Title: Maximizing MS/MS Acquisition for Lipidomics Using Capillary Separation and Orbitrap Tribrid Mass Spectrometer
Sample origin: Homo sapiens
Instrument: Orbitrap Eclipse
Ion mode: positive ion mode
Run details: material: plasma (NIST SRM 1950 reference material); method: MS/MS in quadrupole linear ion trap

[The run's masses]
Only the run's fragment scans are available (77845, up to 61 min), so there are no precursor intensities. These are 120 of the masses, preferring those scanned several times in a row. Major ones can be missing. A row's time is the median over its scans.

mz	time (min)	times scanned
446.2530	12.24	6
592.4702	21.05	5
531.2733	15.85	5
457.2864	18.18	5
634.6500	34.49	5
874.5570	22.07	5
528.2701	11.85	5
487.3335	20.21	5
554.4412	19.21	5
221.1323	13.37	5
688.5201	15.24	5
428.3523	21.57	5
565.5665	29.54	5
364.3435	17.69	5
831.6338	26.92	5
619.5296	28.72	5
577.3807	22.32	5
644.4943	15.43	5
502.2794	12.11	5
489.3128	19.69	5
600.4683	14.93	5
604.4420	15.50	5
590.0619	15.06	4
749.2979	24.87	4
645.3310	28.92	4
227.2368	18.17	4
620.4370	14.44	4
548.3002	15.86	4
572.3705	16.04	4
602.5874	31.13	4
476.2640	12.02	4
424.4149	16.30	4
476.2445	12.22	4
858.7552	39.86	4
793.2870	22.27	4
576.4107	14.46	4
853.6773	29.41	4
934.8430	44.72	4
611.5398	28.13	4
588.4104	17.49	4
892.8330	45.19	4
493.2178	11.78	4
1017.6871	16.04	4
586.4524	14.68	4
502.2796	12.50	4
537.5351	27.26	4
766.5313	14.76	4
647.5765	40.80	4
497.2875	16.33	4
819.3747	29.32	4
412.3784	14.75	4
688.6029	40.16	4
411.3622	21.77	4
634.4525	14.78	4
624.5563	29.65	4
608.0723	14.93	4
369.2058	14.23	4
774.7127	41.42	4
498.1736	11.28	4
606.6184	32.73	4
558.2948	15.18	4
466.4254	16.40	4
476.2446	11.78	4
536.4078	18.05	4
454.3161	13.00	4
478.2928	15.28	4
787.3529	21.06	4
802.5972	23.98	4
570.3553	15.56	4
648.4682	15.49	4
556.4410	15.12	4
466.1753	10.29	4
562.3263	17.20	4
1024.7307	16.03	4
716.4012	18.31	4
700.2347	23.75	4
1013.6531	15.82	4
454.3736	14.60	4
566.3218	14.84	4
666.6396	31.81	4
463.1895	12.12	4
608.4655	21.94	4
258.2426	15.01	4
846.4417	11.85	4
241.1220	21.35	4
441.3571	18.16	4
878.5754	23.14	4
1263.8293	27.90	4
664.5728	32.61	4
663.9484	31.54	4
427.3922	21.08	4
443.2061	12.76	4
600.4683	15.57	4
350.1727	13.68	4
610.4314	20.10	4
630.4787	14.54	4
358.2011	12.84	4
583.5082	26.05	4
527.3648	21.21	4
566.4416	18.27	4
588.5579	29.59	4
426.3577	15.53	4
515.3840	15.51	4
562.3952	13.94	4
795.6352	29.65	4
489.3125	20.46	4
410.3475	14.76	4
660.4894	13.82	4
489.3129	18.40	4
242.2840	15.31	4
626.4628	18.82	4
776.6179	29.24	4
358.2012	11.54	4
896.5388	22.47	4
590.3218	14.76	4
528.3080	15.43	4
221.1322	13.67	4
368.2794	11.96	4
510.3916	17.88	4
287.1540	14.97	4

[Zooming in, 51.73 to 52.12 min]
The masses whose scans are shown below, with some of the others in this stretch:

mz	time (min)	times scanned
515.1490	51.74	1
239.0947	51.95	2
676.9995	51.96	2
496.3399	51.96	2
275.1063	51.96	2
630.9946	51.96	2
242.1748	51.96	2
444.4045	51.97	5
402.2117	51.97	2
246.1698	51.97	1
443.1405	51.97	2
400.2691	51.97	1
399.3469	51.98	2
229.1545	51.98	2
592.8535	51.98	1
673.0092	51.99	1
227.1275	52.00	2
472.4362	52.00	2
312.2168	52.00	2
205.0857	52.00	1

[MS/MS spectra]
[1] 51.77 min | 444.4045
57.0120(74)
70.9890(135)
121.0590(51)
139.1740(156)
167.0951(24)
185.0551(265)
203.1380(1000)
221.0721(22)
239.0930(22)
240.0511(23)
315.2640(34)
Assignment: Best ion formula, uncertain: C26H54NO4+. A better scan would help confirm this. Much of the strong signal is not assigned to this ion.

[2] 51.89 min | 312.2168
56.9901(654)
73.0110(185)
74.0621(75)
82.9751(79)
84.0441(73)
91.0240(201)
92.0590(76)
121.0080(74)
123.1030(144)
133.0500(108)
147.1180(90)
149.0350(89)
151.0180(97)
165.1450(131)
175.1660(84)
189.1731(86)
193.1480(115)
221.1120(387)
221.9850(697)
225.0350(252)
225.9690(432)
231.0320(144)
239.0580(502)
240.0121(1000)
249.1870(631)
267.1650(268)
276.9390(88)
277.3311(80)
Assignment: Best ion formula, uncertain: C17H30NO4+. Much of the strong signal is not assigned to this ion.

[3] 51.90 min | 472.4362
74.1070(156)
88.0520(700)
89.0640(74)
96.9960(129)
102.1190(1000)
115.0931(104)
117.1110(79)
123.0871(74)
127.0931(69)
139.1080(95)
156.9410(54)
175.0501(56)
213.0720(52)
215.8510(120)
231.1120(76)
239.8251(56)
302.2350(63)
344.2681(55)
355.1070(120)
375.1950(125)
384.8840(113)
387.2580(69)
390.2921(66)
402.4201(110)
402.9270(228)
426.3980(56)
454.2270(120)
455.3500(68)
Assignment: Best ion formula, uncertain: C28H58NO4+. Much of the strong signal is not assigned to this ion.

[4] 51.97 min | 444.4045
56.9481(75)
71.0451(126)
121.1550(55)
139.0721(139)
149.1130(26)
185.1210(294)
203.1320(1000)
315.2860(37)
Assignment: Best ion formula, uncertain: C26H54NO4+.

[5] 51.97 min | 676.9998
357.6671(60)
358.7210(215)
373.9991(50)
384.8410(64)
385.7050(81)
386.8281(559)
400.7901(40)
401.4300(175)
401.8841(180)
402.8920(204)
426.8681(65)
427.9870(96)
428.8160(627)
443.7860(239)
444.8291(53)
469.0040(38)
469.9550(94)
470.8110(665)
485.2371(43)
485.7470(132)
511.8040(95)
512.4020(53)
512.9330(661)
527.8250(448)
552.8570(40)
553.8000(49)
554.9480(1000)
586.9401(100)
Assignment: Likely inorganic or metal-containing ion. Confidence 0.65.

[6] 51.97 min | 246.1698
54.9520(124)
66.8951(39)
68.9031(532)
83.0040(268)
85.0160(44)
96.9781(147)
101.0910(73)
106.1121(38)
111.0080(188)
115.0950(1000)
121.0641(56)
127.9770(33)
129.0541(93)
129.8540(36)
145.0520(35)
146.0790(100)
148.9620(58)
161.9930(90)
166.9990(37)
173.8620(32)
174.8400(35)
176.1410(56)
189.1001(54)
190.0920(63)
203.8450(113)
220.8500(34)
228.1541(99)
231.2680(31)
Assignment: Best ion formula, uncertain: C12H24NO4+.

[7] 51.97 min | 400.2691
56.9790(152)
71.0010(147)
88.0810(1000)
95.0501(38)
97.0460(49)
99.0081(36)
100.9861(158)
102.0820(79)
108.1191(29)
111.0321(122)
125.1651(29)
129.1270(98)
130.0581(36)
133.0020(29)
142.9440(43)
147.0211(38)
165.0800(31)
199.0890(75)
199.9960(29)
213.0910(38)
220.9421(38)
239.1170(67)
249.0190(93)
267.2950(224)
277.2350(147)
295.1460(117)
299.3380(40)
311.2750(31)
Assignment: Best ion formula, uncertain: C21H38NO6+. Much of the strong signal is not assigned to this ion.

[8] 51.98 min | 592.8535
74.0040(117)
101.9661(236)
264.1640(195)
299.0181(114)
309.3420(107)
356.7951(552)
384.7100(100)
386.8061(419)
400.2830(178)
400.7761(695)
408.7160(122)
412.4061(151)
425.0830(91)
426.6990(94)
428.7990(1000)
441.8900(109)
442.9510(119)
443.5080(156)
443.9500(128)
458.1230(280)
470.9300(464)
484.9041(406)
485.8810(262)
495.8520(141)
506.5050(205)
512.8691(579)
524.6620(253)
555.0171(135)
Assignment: Likely inorganic or metal-containing ion. Confidence 0.65.

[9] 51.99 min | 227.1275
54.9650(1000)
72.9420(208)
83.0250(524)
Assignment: Best ion formula, uncertain: C12H19O4+. A better scan would help confirm this. Much of the strong signal is not assigned to this ion.

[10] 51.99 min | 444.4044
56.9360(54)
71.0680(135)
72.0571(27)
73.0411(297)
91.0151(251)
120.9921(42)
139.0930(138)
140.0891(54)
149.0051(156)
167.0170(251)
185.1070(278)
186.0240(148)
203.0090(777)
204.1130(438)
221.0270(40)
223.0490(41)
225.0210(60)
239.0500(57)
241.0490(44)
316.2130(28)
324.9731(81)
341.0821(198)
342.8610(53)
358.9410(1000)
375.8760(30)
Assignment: Best ion formula, uncertain: C26H54NO4+. Much of the strong signal is not assigned to this ion.

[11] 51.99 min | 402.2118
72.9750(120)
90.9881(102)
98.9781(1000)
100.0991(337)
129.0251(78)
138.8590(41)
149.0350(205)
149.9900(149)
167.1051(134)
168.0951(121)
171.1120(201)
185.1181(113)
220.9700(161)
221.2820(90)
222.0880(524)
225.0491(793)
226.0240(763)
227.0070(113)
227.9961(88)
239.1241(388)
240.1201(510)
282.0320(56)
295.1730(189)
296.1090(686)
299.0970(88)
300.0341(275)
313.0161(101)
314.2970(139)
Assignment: Likely siloxane background ion. A better scan would help confirm this. Confidence 0.93.

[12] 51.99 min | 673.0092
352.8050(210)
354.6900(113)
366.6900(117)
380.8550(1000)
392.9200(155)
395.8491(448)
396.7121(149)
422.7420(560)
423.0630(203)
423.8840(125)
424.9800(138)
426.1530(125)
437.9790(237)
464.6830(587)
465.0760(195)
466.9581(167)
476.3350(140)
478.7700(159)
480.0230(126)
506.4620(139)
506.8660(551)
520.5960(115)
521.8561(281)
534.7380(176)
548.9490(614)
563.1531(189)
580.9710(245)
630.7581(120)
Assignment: Likely inorganic or metal-containing ion. Confidence 0.65.

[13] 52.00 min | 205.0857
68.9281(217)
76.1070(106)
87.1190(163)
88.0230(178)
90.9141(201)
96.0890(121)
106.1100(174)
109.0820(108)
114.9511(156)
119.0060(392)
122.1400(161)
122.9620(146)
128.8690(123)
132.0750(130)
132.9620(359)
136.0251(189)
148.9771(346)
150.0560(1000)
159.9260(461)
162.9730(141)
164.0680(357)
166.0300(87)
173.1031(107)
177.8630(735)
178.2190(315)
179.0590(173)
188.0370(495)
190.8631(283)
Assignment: No formula scored well. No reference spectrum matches.

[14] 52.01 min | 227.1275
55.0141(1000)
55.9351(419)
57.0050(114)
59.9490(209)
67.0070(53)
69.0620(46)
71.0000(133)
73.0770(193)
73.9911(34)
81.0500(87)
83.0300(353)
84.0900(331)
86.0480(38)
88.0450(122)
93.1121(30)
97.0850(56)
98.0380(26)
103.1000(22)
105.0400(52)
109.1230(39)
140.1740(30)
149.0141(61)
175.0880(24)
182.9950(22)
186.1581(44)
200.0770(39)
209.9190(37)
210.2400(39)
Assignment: The ion is C12H19O4+. A better scan would help confirm this. Much of the strong signal is not assigned to this ion.

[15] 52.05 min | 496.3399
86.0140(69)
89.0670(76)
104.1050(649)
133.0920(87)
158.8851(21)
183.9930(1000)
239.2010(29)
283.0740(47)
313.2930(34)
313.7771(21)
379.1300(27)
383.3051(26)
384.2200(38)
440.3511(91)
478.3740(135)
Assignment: The ion is C24H51NO7P+.

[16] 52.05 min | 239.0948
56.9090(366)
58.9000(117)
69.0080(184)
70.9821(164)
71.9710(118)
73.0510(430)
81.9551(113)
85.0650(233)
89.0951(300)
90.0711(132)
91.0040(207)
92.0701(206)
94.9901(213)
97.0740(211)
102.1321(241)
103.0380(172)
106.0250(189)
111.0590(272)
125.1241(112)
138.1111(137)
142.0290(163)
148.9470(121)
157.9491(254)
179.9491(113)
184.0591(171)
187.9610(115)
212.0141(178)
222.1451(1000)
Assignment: No formula scored well. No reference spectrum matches.

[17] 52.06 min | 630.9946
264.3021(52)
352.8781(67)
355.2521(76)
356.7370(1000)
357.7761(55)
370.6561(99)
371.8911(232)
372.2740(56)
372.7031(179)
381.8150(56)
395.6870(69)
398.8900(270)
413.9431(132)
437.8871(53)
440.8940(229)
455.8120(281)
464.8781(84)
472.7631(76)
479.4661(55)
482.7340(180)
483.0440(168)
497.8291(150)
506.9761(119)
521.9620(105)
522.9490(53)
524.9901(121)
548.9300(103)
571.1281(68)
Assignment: Likely inorganic or metal-containing ion. Confidence 0.65.

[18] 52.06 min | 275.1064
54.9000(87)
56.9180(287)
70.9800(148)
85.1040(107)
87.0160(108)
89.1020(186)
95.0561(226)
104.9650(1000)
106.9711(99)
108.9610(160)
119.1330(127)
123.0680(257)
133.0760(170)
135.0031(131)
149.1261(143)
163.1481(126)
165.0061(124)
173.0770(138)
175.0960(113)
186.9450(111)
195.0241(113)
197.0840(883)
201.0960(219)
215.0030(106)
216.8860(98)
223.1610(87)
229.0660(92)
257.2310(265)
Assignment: No formula scored well. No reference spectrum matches.

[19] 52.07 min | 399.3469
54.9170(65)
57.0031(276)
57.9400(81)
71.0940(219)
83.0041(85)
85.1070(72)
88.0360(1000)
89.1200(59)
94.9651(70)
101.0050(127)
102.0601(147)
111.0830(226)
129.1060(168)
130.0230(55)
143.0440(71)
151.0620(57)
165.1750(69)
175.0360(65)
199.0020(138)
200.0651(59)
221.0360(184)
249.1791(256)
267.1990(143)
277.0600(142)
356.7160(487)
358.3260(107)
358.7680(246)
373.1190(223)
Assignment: Best ion formula, uncertain: C24H47O4+. Much of the strong signal is not assigned to this ion.

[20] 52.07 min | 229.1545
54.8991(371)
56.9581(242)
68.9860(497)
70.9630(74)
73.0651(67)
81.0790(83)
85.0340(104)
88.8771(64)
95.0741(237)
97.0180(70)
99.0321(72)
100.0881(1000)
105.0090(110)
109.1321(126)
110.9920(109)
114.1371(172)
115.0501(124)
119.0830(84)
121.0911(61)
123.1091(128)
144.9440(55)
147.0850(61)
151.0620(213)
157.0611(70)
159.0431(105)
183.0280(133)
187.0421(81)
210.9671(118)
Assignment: Best ion formula, uncertain: C11H21N2O3+. A better scan would help confirm this.

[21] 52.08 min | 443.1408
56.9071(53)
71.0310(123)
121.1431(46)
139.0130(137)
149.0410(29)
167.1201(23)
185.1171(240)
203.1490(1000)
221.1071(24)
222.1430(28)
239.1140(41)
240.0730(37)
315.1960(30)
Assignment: Tentative formulas, best first: C17H23N4O10+ 0.44. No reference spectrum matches.

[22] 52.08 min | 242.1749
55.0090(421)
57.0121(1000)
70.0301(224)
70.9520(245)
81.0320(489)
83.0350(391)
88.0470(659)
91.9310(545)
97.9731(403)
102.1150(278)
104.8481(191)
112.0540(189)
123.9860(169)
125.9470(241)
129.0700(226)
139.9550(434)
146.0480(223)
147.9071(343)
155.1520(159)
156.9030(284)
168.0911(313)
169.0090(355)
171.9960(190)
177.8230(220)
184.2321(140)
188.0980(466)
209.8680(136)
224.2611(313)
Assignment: Best ion formula, uncertain: C13H24NO3+. Much of the strong signal is not assigned to this ion.

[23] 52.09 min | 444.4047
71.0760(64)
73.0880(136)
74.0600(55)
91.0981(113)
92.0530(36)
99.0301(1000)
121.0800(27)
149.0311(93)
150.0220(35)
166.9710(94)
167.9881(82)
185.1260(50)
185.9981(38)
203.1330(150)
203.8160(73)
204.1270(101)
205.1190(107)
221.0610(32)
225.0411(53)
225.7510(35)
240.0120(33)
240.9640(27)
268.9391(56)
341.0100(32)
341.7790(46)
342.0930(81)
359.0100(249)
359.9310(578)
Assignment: Best ion formula, uncertain: C26H54NO4+. Much of the strong signal is not assigned to this ion.

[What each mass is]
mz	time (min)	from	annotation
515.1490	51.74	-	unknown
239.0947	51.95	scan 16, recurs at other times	unknown (perhaps background, or a peak's tail)
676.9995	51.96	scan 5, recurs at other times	probably an inorganic or metal-containing ion (perhaps background, or a peak's tail)
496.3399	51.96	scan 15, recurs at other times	probably C24H51NO7P+ (perhaps background, or a peak's tail)
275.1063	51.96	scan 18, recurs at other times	unknown (perhaps background, or a peak's tail)
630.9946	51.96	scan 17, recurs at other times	probably an inorganic or metal-containing ion (perhaps background, or a peak's tail)
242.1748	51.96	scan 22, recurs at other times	tentatively C13H24NO3+ (the spectrum may be mixed) (perhaps background, or a peak's tail)
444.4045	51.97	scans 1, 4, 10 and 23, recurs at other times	tentatively C26H54NO4+ (the spectrum may be mixed) (perhaps background, or a peak's tail)
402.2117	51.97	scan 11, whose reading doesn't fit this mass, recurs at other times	unknown (perhaps background, or a peak's tail)
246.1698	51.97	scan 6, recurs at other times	tentatively C12H24NO4+ (perhaps background, or a peak's tail)
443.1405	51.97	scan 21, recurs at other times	unknown (perhaps background, or a peak's tail)
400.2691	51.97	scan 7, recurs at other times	tentatively C21H38NO6+ (the spectrum may be mixed) (perhaps background, or a peak's tail)
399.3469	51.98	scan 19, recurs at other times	tentatively C24H47O4+ (the spectrum may be mixed) (perhaps background, or a peak's tail)
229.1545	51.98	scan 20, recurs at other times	tentatively C11H21N2O3+ (perhaps background, or a peak's tail)
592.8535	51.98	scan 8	probably an inorganic or metal-containing ion
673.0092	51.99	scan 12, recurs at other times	probably an inorganic or metal-containing ion (perhaps background, or a peak's tail)
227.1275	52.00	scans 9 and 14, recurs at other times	tentatively C12H19O4+ (the spectrum may be mixed) (perhaps background, or a peak's tail)
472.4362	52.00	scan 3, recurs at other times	tentatively C28H58NO4+ (the spectrum may be mixed) (perhaps background, or a peak's tail)
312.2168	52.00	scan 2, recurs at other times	tentatively C17H30NO4+ (the spectrum may be mixed) (perhaps background, or a peak's tail)
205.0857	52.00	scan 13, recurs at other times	unknown (perhaps background, or a peak's tail)